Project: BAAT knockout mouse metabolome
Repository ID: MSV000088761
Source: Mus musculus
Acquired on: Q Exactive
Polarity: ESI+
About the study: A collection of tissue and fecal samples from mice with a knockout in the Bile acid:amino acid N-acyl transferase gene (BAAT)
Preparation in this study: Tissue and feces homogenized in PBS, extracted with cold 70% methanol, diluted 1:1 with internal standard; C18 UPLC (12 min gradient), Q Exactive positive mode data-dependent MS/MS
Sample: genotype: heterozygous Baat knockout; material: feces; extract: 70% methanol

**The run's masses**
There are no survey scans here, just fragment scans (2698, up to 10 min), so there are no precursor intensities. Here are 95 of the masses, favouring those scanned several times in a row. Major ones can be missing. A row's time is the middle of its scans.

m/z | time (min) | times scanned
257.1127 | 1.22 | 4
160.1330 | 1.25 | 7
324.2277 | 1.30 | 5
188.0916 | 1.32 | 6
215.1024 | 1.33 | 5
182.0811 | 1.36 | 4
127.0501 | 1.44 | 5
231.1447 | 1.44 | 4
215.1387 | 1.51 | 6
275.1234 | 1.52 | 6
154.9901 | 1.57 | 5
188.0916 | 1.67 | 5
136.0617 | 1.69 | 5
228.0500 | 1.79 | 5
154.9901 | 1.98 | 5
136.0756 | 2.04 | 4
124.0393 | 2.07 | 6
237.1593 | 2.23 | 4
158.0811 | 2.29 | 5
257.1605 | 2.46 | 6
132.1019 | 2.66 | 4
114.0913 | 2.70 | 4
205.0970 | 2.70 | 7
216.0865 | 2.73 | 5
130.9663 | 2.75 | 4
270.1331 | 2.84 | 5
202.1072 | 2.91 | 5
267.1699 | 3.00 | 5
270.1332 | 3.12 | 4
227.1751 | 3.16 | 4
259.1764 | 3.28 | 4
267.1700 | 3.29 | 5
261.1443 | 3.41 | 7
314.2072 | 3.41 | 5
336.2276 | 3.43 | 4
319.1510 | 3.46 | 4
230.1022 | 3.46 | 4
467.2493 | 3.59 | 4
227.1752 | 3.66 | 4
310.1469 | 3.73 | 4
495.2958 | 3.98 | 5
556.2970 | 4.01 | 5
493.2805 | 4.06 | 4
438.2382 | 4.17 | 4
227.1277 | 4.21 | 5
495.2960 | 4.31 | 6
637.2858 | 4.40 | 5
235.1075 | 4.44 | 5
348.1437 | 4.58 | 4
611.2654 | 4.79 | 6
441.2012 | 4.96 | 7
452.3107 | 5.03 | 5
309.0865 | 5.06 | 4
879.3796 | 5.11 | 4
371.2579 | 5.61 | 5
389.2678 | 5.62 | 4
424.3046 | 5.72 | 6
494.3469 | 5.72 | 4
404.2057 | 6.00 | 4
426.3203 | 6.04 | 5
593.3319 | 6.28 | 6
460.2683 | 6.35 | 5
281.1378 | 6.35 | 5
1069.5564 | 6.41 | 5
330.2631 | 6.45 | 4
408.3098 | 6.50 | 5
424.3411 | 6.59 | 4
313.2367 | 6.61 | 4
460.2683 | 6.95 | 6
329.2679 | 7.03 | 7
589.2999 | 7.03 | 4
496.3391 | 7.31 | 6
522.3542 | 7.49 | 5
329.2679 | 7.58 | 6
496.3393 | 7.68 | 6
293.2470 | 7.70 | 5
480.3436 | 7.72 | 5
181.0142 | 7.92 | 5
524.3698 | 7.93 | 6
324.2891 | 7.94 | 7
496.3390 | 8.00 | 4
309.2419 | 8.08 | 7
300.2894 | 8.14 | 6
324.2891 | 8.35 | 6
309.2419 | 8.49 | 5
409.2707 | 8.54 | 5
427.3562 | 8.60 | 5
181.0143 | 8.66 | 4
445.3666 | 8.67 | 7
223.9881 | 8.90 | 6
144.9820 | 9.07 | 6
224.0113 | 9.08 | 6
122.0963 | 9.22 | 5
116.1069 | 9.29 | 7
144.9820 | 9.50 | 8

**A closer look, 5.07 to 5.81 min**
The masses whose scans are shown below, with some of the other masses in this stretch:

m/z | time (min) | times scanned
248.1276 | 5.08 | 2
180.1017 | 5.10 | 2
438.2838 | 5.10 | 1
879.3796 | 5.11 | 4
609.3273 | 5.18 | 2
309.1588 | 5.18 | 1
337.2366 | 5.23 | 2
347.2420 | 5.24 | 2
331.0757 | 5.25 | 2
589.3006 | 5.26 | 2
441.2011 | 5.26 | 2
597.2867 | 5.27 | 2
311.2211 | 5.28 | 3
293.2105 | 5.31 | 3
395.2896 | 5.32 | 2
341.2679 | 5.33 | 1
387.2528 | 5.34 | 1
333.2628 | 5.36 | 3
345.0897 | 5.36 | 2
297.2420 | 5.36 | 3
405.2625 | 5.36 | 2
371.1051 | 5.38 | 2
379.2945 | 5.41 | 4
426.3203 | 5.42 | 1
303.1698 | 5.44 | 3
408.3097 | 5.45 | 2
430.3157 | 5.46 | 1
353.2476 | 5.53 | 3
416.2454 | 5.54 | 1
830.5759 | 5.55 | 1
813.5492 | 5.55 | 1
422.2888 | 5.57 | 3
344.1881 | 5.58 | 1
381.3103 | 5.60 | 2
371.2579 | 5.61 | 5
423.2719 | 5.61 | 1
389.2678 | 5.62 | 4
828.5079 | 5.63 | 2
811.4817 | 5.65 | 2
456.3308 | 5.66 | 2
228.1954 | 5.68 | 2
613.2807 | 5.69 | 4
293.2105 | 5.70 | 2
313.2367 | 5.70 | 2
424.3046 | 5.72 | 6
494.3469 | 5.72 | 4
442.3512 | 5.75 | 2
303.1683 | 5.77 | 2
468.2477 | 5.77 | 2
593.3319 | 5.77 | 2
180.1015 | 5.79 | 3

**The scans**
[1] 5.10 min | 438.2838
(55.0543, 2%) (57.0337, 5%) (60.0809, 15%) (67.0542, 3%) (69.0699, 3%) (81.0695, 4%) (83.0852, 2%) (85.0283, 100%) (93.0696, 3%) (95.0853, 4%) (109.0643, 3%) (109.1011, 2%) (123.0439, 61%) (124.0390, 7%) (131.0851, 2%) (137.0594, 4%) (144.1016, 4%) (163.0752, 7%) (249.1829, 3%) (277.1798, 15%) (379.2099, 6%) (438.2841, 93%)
Fragments are those of a acylcarnitine. Mass fits CAR 17:4;O2, C24H39NO6, as [M+H]+.
Peaks: m/z 57.0337 C3H5O+; m/z 60.0809 C3H10N+; m/z 81.0695 C6H9+; m/z 85.0283 C4H5O2+; m/z 95.0853 C7H11+; m/z 123.0439 C7H7O2+; m/z 124.0390 C6H6NO2+; m/z 163.0752 C10H11O2+; m/z 277.1798 C17H25O3+; m/z 379.2099 C21H31O6+ (C3H9N lost); m/z 438.2841 C24H40NO6+ (precursor)

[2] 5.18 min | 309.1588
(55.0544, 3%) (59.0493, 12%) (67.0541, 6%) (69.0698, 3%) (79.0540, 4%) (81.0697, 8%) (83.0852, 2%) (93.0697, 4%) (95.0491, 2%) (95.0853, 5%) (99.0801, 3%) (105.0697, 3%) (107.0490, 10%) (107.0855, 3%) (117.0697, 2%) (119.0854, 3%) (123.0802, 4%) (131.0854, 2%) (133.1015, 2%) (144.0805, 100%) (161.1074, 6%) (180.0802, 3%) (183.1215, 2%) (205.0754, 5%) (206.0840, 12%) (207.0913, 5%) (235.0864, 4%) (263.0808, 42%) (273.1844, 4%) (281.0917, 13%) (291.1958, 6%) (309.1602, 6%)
Likely formula C19H20N2O2 ([M+H]+, ion C19H21N2O2+). Estimated probability 0.96. Class: Indoles and derivatives.
Chance of each structure for C19H20N2O2 [M+H]+: 17% 3-(4-hydroxyphenyl)-N-[2-(1H-indol-3-yl)ethyl]propanamide, O=C(CCc1ccc(O)cc1)NCCc1c[nH]c2ccccc12 (in silico); 83% other
Peaks: m/z 59.0493 C3H7O+; m/z 67.0541 C5H7+; m/z 79.0540 C6H7+; m/z 81.0697 C6H9+; m/z 93.0697 C7H9+; m/z 95.0853 C7H11+; m/z 107.0490 C7H7O+; m/z 144.0805 C10H10N+; m/z 161.1074 C10H13N2+; m/z 205.0754 C14H9N2+; m/z 206.0840 C14H10N2+•; m/z 207.0913 C14H11N2+; m/z 235.0864 C15H11N2O+ (C4H10O lost); m/z 309.1602 C19H21N2O2+ (precursor)

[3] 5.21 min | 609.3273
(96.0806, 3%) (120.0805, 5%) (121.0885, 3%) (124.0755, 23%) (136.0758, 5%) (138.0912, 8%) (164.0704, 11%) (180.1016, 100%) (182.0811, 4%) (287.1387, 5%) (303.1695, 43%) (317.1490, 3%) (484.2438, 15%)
Likely formula C33H44N4O7 ([M+H]+, ion C33H45N4O7+). Estimated probability 0.95. Class: Tetrapyrroles and derivatives.
Peaks: m/z 120.0805 C8H10N+; m/z 124.0755 C7H10NO+; m/z 136.0758 C8H10NO+; m/z 138.0912 C8H12NO+; m/z 164.0704 C9H10NO2+; m/z 180.1016 C10H14NO2+; m/z 287.1387 C16H19N2O3+; m/z 303.1695 C17H23N2O3+; m/z 484.2438 C26H34N3O6+

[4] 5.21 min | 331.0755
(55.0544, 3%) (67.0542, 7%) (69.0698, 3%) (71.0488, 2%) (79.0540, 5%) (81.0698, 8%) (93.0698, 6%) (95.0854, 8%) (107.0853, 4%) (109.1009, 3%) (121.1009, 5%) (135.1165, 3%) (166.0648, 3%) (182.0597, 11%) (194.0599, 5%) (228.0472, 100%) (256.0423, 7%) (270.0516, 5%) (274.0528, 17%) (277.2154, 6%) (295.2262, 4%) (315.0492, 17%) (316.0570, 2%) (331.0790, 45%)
Small ions: 121.1009 C9H13+, 95.0854 C7H11+, 93.0698 C7H9+, 81.0698 C6H9+, 79.0540 C6H7+, 67.0542 C5H7+.

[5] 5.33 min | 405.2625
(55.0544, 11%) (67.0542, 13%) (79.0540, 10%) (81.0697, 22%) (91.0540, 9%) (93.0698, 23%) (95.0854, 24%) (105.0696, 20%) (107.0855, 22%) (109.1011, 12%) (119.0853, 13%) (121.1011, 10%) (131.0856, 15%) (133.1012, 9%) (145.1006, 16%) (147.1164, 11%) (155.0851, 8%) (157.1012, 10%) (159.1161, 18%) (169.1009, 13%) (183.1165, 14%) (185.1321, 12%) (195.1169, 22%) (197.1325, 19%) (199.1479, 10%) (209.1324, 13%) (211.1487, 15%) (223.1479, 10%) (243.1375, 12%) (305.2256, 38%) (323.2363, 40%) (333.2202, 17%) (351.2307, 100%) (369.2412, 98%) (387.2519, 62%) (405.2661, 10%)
Likely formula C24H36O5 ([M+H]+, ion C24H37O5+). Estimated probability 0.83. Class: Steroids and steroid derivatives.
Chance of each structure for C24H36O5 [M+H]+: 15% 12alpha-hydroxy-3,7-diketocholanic acid, CC(CCC(=O)O)C1CCC2C3C(=O)CC4CC(=O)CCC4(C)C3CC(O)C12C; 9% 3alpha,12alpha-Dihydroxy-6-oxo-5beta-chol-7-en-24-oic Acid, CC(CCC(=O)O)C1CCC2C3=CC(=O)C4CC(O)CCC4(C)C3CC(O)C21C; 4% 6,7-diketolithocholic acid, CC(CCC(=O)O)C1CCC2C3C(=O)C(=O)C4CC(O)CCC4(C)C3CCC12C; 4% 3alpha-Hydroxy-1,7-dioxo-5beta-cholan-24-oic Acid, CC(CCC(=O)O)C1CCC2C3C(=O)CC4CC(O)CC(=O)C4(C)C3CCC12C; 3% 2beta,3beta-Dihydroxy-6-oxo-5alpha-chol-7-en-24-oic acid, CC(CCC(=O)O)C1CCC2C3=CC(=O)C4CC(O)C(O)CC4(C)C3CCC21C; 65% other
Peaks: m/z 55.0544 C4H7+; m/z 67.0542 C5H7+; m/z 79.0540 C6H7+; m/z 81.0697 C6H9+; m/z 91.0540 C7H7+; m/z 93.0698 C7H9+; m/z 95.0854 C7H11+; m/z 105.0696 C8H9+; m/z 107.0855 C8H11+; m/z 109.1011 C8H13+; m/z 119.0853 C9H11+; m/z 121.1011 C9H13+; m/z 131.0856 C10H11+; m/z 133.1012 C10H13+; m/z 145.1006 C11H13+; m/z 147.1164 C11H15+; m/z 155.0851 C12H11+; m/z 157.1012 C12H13+; m/z 159.1161 C12H15+; m/z 169.1009 C13H13+; m/z 183.1165 C14H15+; m/z 185.1321 C14H17+; m/z 195.1169 C15H15+; m/z 197.1325 C15H17+; m/z 199.1479 C15H19+; m/z 209.1324 C16H17+; m/z 211.1487 C16H19+; m/z 243.1375 C16H19O2+; m/z 305.2256 C23H29+; m/z 323.2363 C23H31O+; m/z 333.2202 C24H29O+; m/z 351.2307 C24H31O2+ (3 H2O lost); m/z 369.2412 C24H33O3+ (2 H2O lost); m/z 387.2519 C24H35O4+ (H2O lost); m/z 405.2661 C24H37O5+ (precursor)

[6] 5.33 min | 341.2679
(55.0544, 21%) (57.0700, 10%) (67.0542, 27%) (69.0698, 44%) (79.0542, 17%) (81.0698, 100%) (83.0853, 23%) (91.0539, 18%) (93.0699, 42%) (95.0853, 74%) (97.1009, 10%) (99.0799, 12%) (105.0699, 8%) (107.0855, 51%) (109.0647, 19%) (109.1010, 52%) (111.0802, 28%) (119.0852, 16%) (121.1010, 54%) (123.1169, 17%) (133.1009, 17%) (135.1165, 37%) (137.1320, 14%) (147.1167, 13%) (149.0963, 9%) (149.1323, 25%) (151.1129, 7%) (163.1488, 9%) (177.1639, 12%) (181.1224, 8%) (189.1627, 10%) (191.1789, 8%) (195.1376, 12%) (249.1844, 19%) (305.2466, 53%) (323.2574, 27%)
Ion formula C20H37O4+; adduct and structure open. Estimated probability 1.00.
Peaks: m/z 55.0544 C4H7+; m/z 57.0700 C4H9+; m/z 67.0542 C5H7+; m/z 69.0698 C5H9+; m/z 79.0542 C6H7+; m/z 81.0698 C6H9+; m/z 83.0853 C6H11+; m/z 91.0539 C7H7+; m/z 93.0699 C7H9+; m/z 95.0853 C7H11+; m/z 97.1009 C7H13+; m/z 99.0799 C6H11O+; m/z 105.0699 C8H9+; m/z 107.0855 C8H11+; m/z 109.0647 C7H9O+; m/z 109.1010 C8H13+; m/z 111.0802 C7H11O+; m/z 119.0852 C9H11+; m/z 121.1010 C9H13+; m/z 123.1169 C9H15+; m/z 133.1009 C10H13+; m/z 135.1165 C10H15+; m/z 137.1320 C10H17+; m/z 147.1167 C11H15+; m/z 149.0963 C10H13O+; m/z 149.1323 C11H17+; m/z 163.1488 C12H19+; m/z 177.1639 C13H21+; m/z 181.1224 C11H17O2+; m/z 191.1789 C14H23+; m/z 195.1376 C12H19O2+; m/z 305.2466 C20H33O2+ (2 H2O lost); m/z 323.2574 C20H35O3+ (H2O lost)

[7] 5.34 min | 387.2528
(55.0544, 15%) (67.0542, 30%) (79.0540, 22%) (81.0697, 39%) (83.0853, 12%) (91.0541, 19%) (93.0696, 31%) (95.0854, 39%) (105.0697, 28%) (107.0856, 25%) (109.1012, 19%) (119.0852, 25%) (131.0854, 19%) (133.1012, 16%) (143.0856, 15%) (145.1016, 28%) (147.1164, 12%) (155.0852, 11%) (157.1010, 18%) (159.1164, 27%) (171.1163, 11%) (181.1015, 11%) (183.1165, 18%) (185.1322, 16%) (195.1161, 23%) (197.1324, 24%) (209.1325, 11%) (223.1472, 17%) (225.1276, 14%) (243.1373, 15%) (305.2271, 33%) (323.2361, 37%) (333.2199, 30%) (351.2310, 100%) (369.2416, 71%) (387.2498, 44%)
Comes out with scan 5, and the two masses fit one molecule, C24H36O5, as [M+H]+ there and [M+H-H2O]+ here. The ion is then C24H35O4+.
Peaks: m/z 55.0544 C4H7+; m/z 67.0542 C5H7+; m/z 79.0540 C6H7+; m/z 81.0697 C6H9+; m/z 83.0853 C6H11+; m/z 91.0541 C7H7+; m/z 93.0696 C7H9+; m/z 95.0854 C7H11+; m/z 105.0697 C8H9+; m/z 107.0856 C8H11+; m/z 109.1012 C8H13+; m/z 119.0852 C9H11+; m/z 131.0854 C10H11+; m/z 133.1012 C10H13+; m/z 143.0856 C11H11+; m/z 145.1016 C11H13+; m/z 147.1164 C11H15+; m/z 155.0852 C12H11+; m/z 157.1010 C12H13+; m/z 159.1164 C12H15+; m/z 171.1163 C13H15+; m/z 181.1015 C14H13+; m/z 183.1165 C14H15+; m/z 185.1322 C14H17+; m/z 195.1161 C15H15+; m/z 197.1324 C15H17+; m/z 209.1325 C16H17+; m/z 223.1472 C17H19+; m/z 225.1276 C16H17O+; m/z 243.1373 C16H19O2+; m/z 323.2361 C23H31O+ (CH2O2 + H2O lost); m/z 333.2199 C24H29O+ (3 H2O lost); m/z 351.2310 C24H31O2+ (2 H2O lost); m/z 369.2416 C24H33O3+ (H2O lost); m/z 387.2498 C24H35O4+ (precursor)

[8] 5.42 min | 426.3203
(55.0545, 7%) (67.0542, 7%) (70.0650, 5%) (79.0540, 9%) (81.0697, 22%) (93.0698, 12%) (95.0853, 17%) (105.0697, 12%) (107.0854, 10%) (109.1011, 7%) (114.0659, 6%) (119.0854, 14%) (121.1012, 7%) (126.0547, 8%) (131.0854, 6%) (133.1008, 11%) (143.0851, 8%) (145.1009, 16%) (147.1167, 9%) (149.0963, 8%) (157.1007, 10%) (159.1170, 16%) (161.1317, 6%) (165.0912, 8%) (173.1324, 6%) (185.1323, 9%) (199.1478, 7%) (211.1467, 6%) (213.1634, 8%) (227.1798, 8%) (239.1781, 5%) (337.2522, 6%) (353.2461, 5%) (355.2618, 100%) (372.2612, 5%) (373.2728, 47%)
Ion formula C24H44NO5+; adduct and structure open. Estimated probability 1.00.
Peaks: m/z 55.0545 C4H7+; m/z 67.0542 C5H7+; m/z 79.0540 C6H7+; m/z 81.0697 C6H9+; m/z 93.0698 C7H9+; m/z 95.0853 C7H11+; m/z 105.0697 C8H9+; m/z 107.0854 C8H11+; m/z 109.1011 C8H13+; m/z 119.0854 C9H11+; m/z 121.1012 C9H13+; m/z 131.0854 C10H11+; m/z 133.1008 C10H13+; m/z 143.0851 C11H11+; m/z 145.1009 C11H13+; m/z 147.1167 C11H15+; m/z 149.0963 C10H13O+; m/z 157.1007 C12H13+; m/z 159.1170 C12H15+; m/z 161.1317 C12H17+; m/z 165.0912 C10H13O2+; m/z 173.1324 C13H17+; m/z 185.1323 C14H17+; m/z 199.1478 C15H19+; m/z 213.1634 C16H21+; m/z 227.1798 C17H23+; m/z 337.2522 C24H33O+; m/z 355.2618 C24H35O2+; m/z 373.2728 C24H37O3+ (2 H2O + NH3 lost)

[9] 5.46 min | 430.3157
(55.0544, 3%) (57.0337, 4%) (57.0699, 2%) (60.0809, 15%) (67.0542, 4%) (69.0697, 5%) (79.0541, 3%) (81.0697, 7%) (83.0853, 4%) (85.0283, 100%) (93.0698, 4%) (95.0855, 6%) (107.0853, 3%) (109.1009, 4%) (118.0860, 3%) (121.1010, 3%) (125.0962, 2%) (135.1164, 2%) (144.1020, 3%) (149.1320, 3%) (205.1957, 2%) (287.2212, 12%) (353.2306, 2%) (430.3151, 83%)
Level 3: CAR 16:1;O2 | C23H43NO6 | [M+H]+. Only the carbons, unsaturation and extra oxygens of the chain are known.
Peaks: m/z 60.0809 C3H10N+; m/z 69.0697 C5H9+; m/z 81.0697 C6H9+; m/z 85.0283 C4H5O2+; m/z 93.0698 C7H9+; m/z 95.0855 C7H11+; m/z 287.2212 C16H31O4+; m/z 430.3151 C23H44NO6+ (precursor)

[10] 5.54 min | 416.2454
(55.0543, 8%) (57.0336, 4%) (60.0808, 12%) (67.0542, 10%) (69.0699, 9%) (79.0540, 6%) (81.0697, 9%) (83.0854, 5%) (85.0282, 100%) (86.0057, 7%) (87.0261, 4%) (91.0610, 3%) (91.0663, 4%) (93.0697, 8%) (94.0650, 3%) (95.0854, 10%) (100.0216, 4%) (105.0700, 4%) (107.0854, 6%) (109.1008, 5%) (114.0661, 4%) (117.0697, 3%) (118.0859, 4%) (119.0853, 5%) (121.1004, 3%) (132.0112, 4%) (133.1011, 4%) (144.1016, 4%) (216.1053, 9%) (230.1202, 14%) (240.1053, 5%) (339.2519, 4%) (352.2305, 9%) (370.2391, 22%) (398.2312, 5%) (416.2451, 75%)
Ion formula probably C21H38NO5S+. This ion alone may not settle the call. Estimated probability 0.63.
Peaks: m/z 55.0543 C4H7+; m/z 60.0808 C3H10N+; m/z 67.0542 C5H7+; m/z 69.0699 C5H9+; m/z 79.0540 C6H7+; m/z 81.0697 C6H9+; m/z 83.0854 C6H11+; m/z 85.0282 C4H5O2+; m/z 86.0057 C3H4NS+; m/z 87.0261 C4H7S+; m/z 93.0697 C7H9+; m/z 95.0854 C7H11+; m/z 105.0700 C8H9+; m/z 107.0854 C8H11+; m/z 109.1008 C8H13+; m/z 118.0859 C5H12NO2+; m/z 119.0853 C9H11+; m/z 132.0112 C4H6NO2S+; m/z 144.1016 C7H14NO2+; m/z 216.1053 C10H18NO2S+; m/z 230.1202 C11H20NO2S+; m/z 240.1053 C12H18NO2S+; m/z 352.2305 C20H34NO2S+ (CH2O2 + H2O lost); m/z 370.2391 C20H36NO3S+ (CH2O2 lost); m/z 416.2451 C21H38NO5S+ (precursor)

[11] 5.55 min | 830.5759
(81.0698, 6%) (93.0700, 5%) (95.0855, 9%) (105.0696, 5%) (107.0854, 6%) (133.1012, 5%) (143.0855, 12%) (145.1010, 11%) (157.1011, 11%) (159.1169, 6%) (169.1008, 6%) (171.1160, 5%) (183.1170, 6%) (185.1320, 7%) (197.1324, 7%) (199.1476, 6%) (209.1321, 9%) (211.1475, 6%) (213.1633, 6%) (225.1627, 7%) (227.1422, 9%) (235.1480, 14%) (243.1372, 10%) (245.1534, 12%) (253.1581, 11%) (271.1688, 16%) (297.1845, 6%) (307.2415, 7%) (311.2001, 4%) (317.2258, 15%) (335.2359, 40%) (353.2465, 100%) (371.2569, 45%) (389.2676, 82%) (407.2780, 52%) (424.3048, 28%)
Likely 3-alpha-7-beta-12-keto, CC(CCC(=O)O)C1CCC2C3C(O)CC4CC(O)CCC4(C)C3CC(=O)C12C (C24H38O5, [2M+NH4]+). Estimated probability 0.80. Class: Steroids and steroid derivatives. This ion alone may not settle the call.
Peaks: m/z 81.0698 C6H9+; m/z 93.0700 C7H9+; m/z 95.0855 C7H11+; m/z 105.0696 C8H9+; m/z 107.0854 C8H11+; m/z 133.1012 C10H13+; m/z 143.0855 C11H11+; m/z 145.1010 C11H13+; m/z 157.1011 C12H13+; m/z 159.1169 C12H15+; m/z 169.1008 C13H13+; m/z 171.1160 C13H15+; m/z 183.1170 C14H15+; m/z 185.1320 C14H17+; m/z 197.1324 C15H17+; m/z 199.1476 C15H19+; m/z 209.1321 C16H17+; m/z 211.1475 C16H19+; m/z 213.1633 C16H21+; m/z 225.1627 C17H21+; m/z 227.1422 C16H19O+; m/z 235.1480 C18H19+; m/z 243.1372 C16H19O2+; m/z 245.1534 C16H21O2+; m/z 253.1581 C18H21O+; m/z 271.1688 C18H23O2+; m/z 297.1845 C20H25O2+; m/z 307.2415 C23H31+; m/z 311.2001 C21H27O2+; m/z 317.2258 C24H29+; m/z 335.2359 C24H31O+; m/z 353.2465 C24H33O2+; m/z 371.2569 C24H35O3+; m/z 389.2676 C24H37O4+; m/z 407.2780 C24H39O5+; m/z 424.3048 C24H42NO5+

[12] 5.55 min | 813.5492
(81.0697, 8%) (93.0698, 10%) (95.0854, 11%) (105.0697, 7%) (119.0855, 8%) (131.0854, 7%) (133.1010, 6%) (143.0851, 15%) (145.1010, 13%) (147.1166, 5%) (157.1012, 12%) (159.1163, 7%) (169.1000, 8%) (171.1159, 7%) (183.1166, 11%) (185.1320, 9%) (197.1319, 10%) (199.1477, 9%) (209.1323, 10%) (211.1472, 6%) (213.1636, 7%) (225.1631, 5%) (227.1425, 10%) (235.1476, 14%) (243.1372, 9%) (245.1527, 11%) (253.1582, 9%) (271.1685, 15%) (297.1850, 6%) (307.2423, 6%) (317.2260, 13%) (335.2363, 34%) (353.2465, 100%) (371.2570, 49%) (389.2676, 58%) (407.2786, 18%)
Comes out with scan 11, and together they fit one molecule, C24H38O5, as [2M+NH4]+ there and [2M+H]+ here. That would make the ion C48H77O10+.
Peaks: m/z 81.0697 C6H9+; m/z 93.0698 C7H9+; m/z 95.0854 C7H11+; m/z 105.0697 C8H9+; m/z 119.0855 C9H11+; m/z 131.0854 C10H11+; m/z 133.1010 C10H13+; m/z 143.0851 C11H11+; m/z 145.1010 C11H13+; m/z 147.1166 C11H15+; m/z 157.1012 C12H13+; m/z 159.1163 C12H15+; m/z 169.1000 C13H13+; m/z 171.1159 C13H15+; m/z 183.1166 C14H15+; m/z 185.1320 C14H17+; m/z 197.1319 C15H17+; m/z 199.1477 C15H19+; m/z 209.1323 C16H17+; m/z 211.1472 C16H19+; m/z 213.1636 C16H21+; m/z 225.1631 C17H21+; m/z 227.1425 C16H19O+; m/z 235.1476 C18H19+; m/z 243.1372 C16H19O2+; m/z 245.1527 C16H21O2+; m/z 253.1582 C18H21O+; m/z 271.1685 C18H23O2+; m/z 297.1850 C20H25O2+; m/z 307.2423 C23H31+; m/z 317.2260 C24H29+; m/z 335.2363 C24H31O+; m/z 353.2465 C24H33O2+; m/z 371.2570 C24H35O3+; m/z 389.2676 C24H37O4+; m/z 407.2786 C24H39O5+

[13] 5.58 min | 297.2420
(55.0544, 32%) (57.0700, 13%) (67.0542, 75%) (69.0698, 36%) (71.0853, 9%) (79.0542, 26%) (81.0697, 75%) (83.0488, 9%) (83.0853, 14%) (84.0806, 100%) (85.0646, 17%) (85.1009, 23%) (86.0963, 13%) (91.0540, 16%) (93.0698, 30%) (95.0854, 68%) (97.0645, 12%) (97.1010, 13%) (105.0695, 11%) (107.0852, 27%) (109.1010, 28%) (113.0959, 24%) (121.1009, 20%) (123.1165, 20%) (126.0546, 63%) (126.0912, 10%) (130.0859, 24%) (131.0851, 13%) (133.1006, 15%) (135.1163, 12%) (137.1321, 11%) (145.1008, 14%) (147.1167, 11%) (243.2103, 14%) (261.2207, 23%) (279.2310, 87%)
Mass differences fit H2O to 279.2310, 2 H2O to 261.2207, 3 H2O to 243.2103. Small ions: 137.1321 C10H17+, 135.1163 C10H15+, 123.1165 C9H15+, 121.1009 C9H13+, 113.0959 C7H13O+, 109.1010 C8H13+, 107.0852 C8H11+, 97.1010 C7H13+, 97.0645 C6H9O+, 95.0854 C7H11+, 93.0698 C7H9+, 91.0540 C7H7+, 86.0963 C5H12N+, 85.1009 C6H13+, 85.0646 C5H9O+, 84.0806 C5H10N+, 83.0853 C6H11+, 83.0488 C5H7O+, 81.0697 C6H9+, 79.0542 C6H7+, 71.0853 C5H11+, 69.0698 C5H9+, 67.0542 C5H7+, 57.0700 C4H9+, 55.0544 C4H7+. Possible markers: 91.0540 (benzyl or tropylium), 84.0806 (lysine or pipecolate immonium).

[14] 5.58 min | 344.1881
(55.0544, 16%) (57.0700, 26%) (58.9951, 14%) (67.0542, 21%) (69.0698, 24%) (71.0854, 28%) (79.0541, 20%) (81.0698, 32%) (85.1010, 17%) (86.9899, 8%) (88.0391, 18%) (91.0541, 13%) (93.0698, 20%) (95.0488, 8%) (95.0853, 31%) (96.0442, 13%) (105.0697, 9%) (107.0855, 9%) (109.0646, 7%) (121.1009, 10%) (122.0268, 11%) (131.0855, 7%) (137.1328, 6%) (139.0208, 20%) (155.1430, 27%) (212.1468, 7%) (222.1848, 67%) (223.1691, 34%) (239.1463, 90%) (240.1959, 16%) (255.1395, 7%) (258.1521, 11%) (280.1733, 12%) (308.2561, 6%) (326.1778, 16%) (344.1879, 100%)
Likely formula C17H29NO4S ([M+H]+, ion C17H30NO4S+). Estimated probability 0.76. Class: Carboxylic acids and derivatives.
Peaks: m/z 55.0544 C4H7+; m/z 57.0700 C4H9+; m/z 58.9951 C2H3S+; m/z 67.0542 C5H7+; m/z 69.0698 C5H9+; m/z 71.0854 C5H11+; m/z 79.0541 C6H7+; m/z 81.0698 C6H9+; m/z 85.1010 C6H13+; m/z 86.9899 C3H3OS+; m/z 88.0391 C3H6NO2+; m/z 91.0541 C7H7+; m/z 93.0698 C7H9+; m/z 95.0488 C6H7O+; m/z 95.0853 C7H11+; m/z 96.0442 C5H6NO+; m/z 105.0697 C8H9+; m/z 107.0855 C8H11+; m/z 109.0646 C7H9O+; m/z 121.1009 C9H13+; m/z 122.0268 C3H8NO2S+; m/z 131.0855 C10H11+; m/z 137.1328 C10H17+; m/z 139.0208 C7H7OS+; m/z 155.1430 C10H19O+; m/z 212.1468 C12H22NS+; m/z 222.1848 C14H24NO+; m/z 223.1691 C14H23O2+; m/z 239.1463 C14H23OS+; m/z 240.1959 C14H26NO2+; m/z 258.1521 C13H24NO2S+ (C4H6O2 lost); m/z 280.1733 C16H26NOS+ (CH2O2 + H2O lost); m/z 326.1778 C17H28NO3S+ (H2O lost); m/z 344.1879 C17H30NO4S+ (precursor)

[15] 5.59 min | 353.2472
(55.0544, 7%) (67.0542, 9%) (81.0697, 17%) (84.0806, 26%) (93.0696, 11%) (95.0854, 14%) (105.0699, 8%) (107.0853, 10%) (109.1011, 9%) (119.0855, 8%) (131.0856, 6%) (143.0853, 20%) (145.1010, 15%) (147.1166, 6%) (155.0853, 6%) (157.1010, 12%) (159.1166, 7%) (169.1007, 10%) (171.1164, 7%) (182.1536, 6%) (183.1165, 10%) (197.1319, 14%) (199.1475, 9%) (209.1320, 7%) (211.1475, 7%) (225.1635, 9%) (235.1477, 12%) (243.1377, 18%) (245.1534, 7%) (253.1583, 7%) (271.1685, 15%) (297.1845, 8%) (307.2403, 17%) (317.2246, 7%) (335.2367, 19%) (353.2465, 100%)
Mass differences fit H2O to 335.2367, C4H8 to 297.1845. Small ions: 171.1164 C13H15+, 169.1007 C13H13+, 159.1166 C12H15+, 157.1010 C12H13+, 155.0853 C12H11+, 147.1166 C11H15+, 145.1010 C11H13+, 143.0853 C11H11+, 131.0856 C10H11+, 119.0855 C9H11+, 109.1011 C8H13+, 107.0853 C8H11+, 105.0699 C8H9+, 95.0854 C7H11+, 93.0696 C7H9+, 84.0806 C5H10N+, 81.0697 C6H9+, 67.0542 C5H7+, 55.0544 C4H7+. Possible markers: 84.0806 (lysine or pipecolate immonium).

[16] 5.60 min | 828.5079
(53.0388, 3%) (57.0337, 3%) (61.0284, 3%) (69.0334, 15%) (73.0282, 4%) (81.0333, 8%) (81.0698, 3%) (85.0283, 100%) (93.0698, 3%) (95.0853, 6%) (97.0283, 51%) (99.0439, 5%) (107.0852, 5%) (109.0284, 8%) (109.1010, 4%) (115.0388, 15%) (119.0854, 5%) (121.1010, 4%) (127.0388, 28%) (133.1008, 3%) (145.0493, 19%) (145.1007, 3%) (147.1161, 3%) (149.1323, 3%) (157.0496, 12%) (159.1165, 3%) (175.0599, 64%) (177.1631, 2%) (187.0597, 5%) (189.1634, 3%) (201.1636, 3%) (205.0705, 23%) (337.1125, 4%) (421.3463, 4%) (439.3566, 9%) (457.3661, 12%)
Likely formula C43H70O14 ([M+NH4]+, ion C43H74NO14+). Estimated probability 0.94.
Peaks: m/z 69.0334 C4H5O+; m/z 81.0333 C5H5O+; m/z 85.0283 C4H5O2+; m/z 95.0853 C7H11+; m/z 97.0283 C5H5O2+; m/z 99.0439 C5H7O2+; m/z 107.0852 C8H11+; m/z 109.0284 C6H5O2+; m/z 115.0388 C5H7O3+; m/z 119.0854 C9H11+; m/z 121.1010 C9H13+; m/z 127.0388 C6H7O3+; m/z 145.0493 C6H9O4+; m/z 157.0496 C7H9O4+; m/z 175.0599 C7H11O5+; m/z 187.0597 C8H11O5+; m/z 205.0705 C8H13O6+; m/z 337.1125 C13H21O10+; m/z 439.3566 C30H47O2+; m/z 457.3661 C30H49O3+

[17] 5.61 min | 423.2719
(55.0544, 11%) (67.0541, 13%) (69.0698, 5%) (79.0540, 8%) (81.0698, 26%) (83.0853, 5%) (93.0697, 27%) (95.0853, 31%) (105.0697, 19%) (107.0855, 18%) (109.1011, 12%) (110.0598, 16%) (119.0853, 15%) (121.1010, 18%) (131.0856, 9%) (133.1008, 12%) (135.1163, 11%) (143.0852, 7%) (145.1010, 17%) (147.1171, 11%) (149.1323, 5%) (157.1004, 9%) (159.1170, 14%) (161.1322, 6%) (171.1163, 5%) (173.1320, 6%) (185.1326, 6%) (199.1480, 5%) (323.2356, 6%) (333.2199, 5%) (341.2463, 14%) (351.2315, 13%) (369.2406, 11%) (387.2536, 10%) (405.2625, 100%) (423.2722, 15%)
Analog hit: cholic acid | CC(CCC(=O)O)C1CCC2C3C(O)CC4CC(O)CCC4(C)C3CC(O)C12C | [M+H-H2O]+ | delta +31.9898 | +O2. That gives C24H39O6+. The scaffold is a hypothesis.
Peaks: m/z 55.0544 C4H7+; m/z 67.0541 C5H7+; m/z 69.0698 C5H9+; m/z 79.0540 C6H7+; m/z 81.0698 C6H9+; m/z 83.0853 C6H11+; m/z 93.0697 C7H9+; m/z 95.0853 C7H11+; m/z 105.0697 C8H9+; m/z 107.0855 C8H11+; m/z 109.1011 C8H13+; m/z 119.0853 C9H11+; m/z 121.1010 C9H13+; m/z 131.0856 C10H11+; m/z 133.1008 C10H13+; m/z 135.1163 C10H15+; m/z 143.0852 C11H11+; m/z 145.1010 C11H13+; m/z 147.1171 C11H15+; m/z 149.1323 C11H17+; m/z 157.1004 C12H13+; m/z 159.1170 C12H15+; m/z 161.1322 C12H17+; m/z 171.1163 C13H15+; m/z 173.1320 C13H17+; m/z 185.1326 C14H17+; m/z 199.1480 C15H19+; m/z 341.2463 C23H33O2+; m/z 369.2406 C24H33O3+ (3 H2O lost); m/z 387.2536 C24H35O4+ (2 H2O lost); m/z 405.2625 C24H37O5+ (H2O lost); m/z 423.2722 C24H39O6+ (precursor)

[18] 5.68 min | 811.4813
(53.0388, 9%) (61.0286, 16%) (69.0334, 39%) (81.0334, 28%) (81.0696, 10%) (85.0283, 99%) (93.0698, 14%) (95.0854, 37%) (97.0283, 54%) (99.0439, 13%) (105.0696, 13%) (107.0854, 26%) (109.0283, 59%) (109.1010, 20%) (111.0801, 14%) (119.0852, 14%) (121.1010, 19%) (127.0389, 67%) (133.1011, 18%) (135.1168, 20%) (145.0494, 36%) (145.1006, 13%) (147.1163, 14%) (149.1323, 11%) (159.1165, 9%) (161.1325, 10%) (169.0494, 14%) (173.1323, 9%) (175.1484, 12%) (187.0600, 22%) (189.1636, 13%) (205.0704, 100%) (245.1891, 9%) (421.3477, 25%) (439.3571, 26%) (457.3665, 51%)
Elutes with scan 16, and together they fit one molecule, C43H70O14, as [M+NH4]+ there and [M+H]+ here. So this ion is probably C43H71O14+.
Peaks: m/z 53.0388 C4H5+; m/z 61.0286 C2H5O2+; m/z 69.0334 C4H5O+; m/z 81.0334 C5H5O+; m/z 81.0696 C6H9+; m/z 85.0283 C4H5O2+; m/z 93.0698 C7H9+; m/z 95.0854 C7H11+; m/z 97.0283 C5H5O2+; m/z 99.0439 C5H7O2+; m/z 105.0696 C8H9+; m/z 107.0854 C8H11+; m/z 109.0283 C6H5O2+; m/z 109.1010 C8H13+; m/z 111.0801 C7H11O+; m/z 119.0852 C9H11+; m/z 121.1010 C9H13+; m/z 127.0389 C6H7O3+; m/z 133.1011 C10H13+; m/z 135.1168 C10H15+; m/z 145.0494 C6H9O4+; m/z 145.1006 C11H13+; m/z 147.1163 C11H15+; m/z 149.1323 C11H17+; m/z 159.1165 C12H15+; m/z 161.1325 C12H17+; m/z 169.0494 C8H9O4+; m/z 173.1323 C13H17+; m/z 175.1484 C13H19+; m/z 187.0600 C8H11O5+; m/z 189.1636 C14H21+; m/z 205.0704 C8H13O6+; m/z 245.1891 C17H25O+; m/z 439.3571 C30H47O2+; m/z 457.3665 C30H49O3+

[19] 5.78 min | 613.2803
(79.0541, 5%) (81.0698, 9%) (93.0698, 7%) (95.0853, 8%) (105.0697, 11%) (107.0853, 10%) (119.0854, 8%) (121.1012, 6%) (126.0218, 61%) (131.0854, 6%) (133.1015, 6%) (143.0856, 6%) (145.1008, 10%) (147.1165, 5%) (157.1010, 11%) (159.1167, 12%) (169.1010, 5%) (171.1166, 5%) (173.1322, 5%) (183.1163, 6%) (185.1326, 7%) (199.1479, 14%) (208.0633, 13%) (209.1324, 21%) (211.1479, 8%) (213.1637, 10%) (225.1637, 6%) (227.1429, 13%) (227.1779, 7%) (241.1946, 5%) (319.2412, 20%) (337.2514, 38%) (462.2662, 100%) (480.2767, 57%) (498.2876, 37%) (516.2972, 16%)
Ion formula C26H49N2O10S2+; adduct and structure open. Estimated probability 0.97. Class: Steroids and steroid derivatives.
Peaks: m/z 79.0541 C6H7+; m/z 81.0698 C6H9+; m/z 93.0698 C7H9+; m/z 95.0853 C7H11+; m/z 105.0697 C8H9+; m/z 107.0853 C8H11+; m/z 119.0854 C9H11+; m/z 121.1012 C9H13+; m/z 126.0218 C2H8NO3S+; m/z 131.0854 C10H11+; m/z 133.1015 C10H13+; m/z 143.0856 C11H11+; m/z 145.1008 C11H13+; m/z 147.1165 C11H15+; m/z 157.1010 C12H13+; m/z 159.1167 C12H15+; m/z 169.1010 C13H13+; m/z 171.1166 C13H15+; m/z 173.1322 C13H17+; m/z 183.1163 C14H15+; m/z 185.1326 C14H17+; m/z 199.1479 C15H19+; m/z 208.0633 C7H14NO4S+; m/z 211.1479 C16H19+; m/z 213.1637 C16H21+; m/z 225.1637 C17H21+; m/z 227.1429 C16H19O+; m/z 241.1946 C18H25+; m/z 516.2972 C26H46NO7S+ (H3NO3S lost)

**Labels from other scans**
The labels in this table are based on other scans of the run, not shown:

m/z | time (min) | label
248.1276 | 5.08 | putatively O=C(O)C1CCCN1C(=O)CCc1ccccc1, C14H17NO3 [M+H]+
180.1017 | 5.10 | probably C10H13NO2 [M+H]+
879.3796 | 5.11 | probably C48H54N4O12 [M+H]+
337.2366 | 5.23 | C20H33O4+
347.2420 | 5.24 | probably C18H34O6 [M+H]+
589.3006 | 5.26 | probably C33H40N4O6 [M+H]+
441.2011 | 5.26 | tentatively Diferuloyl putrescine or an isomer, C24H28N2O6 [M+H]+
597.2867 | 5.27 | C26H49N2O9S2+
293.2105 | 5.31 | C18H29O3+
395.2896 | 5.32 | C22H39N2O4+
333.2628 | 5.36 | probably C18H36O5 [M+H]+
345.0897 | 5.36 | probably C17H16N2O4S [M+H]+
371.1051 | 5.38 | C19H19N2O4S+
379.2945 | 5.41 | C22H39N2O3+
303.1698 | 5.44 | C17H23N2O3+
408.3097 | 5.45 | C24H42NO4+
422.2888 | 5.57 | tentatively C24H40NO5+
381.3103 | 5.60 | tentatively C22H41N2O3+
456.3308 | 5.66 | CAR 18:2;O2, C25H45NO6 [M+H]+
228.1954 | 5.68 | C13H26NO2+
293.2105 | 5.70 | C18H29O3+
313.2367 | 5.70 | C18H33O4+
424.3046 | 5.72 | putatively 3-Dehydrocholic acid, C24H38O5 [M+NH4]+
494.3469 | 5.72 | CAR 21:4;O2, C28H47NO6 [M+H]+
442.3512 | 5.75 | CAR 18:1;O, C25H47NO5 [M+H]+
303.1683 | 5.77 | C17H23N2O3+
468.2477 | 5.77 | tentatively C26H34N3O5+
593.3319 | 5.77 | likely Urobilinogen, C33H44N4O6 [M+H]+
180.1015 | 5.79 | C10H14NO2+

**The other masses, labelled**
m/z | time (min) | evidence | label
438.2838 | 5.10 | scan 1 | CAR 17:4;O2, C24H39NO6 [M+H]+
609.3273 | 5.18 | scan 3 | probably C33H44N4O7 [M+H]+
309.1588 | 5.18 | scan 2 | probably C19H20N2O2 [M+H]+
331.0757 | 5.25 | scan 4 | not assigned
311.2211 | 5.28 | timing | probably [M+H-2H2O]+ of the molecule that gives 347.2420 (C18H34O6)
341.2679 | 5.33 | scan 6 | C20H37O4+
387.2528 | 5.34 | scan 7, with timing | probably [M+H-H2O]+ of the molecule that gives 405.2625 (C24H36O5)
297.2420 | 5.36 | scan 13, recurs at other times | not assigned (perhaps background, or a peak's tail)
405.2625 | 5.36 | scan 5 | probably C24H36O5 [M+H]+
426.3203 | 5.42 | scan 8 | C24H44NO5+
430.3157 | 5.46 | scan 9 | CAR 16:1;O2, C23H43NO6 [M+H]+
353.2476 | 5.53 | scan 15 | not assigned
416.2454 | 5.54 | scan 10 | tentatively C21H38NO5S+
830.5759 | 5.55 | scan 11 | likely 3-alpha-7-beta-12-keto, C24H38O5 [2M+NH4]+
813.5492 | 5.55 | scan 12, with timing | probably [2M+H]+ of the molecule that gives 830.5759 (likely 3-alpha-7-beta-12-keto)
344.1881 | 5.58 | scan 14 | probably C17H29NO4S [M+H]+
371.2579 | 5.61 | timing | probably [M+H-2H2O]+ of the molecule that gives 830.5759 (likely 3-alpha-7-beta-12-keto)
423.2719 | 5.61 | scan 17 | C24H39O6+
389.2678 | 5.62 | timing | probably [M+H-H2O]+ of the molecule that gives 830.5759 (likely 3-alpha-7-beta-12-keto)
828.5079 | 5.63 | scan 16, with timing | probably [M+NH4]+ of the molecule that gives 811.4817 (C43H70O14)
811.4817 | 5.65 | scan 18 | probably C43H70O14 [M+H]+
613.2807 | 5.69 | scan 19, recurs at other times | C26H49N2O10S2+ (perhaps background, or a peak's tail)

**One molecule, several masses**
- At 5.24 min, 2 masses probably come from one molecule, C18H34O6: 347.2420 [M+H]+ and 311.2211 [M+H-2H2O]+.
- At 5.36 min, 2 masses probably come from one molecule, C24H36O5: 405.2625 [M+H]+ and 387.2528 [M+H-H2O]+.
- At 5.55 min, 4 masses probably come from one molecule, likely 3-alpha-7-beta-12-keto (C24H38O5): 830.5759 [2M+NH4]+, 389.2678 [M+H-H2O]+, 371.2579 [M+H-2H2O]+ and 813.5492 [2M+H]+.
- At 5.65 min, 2 masses probably come from one molecule, C43H70O14: 811.4817 [M+H]+ and 828.5079 [M+NH4]+.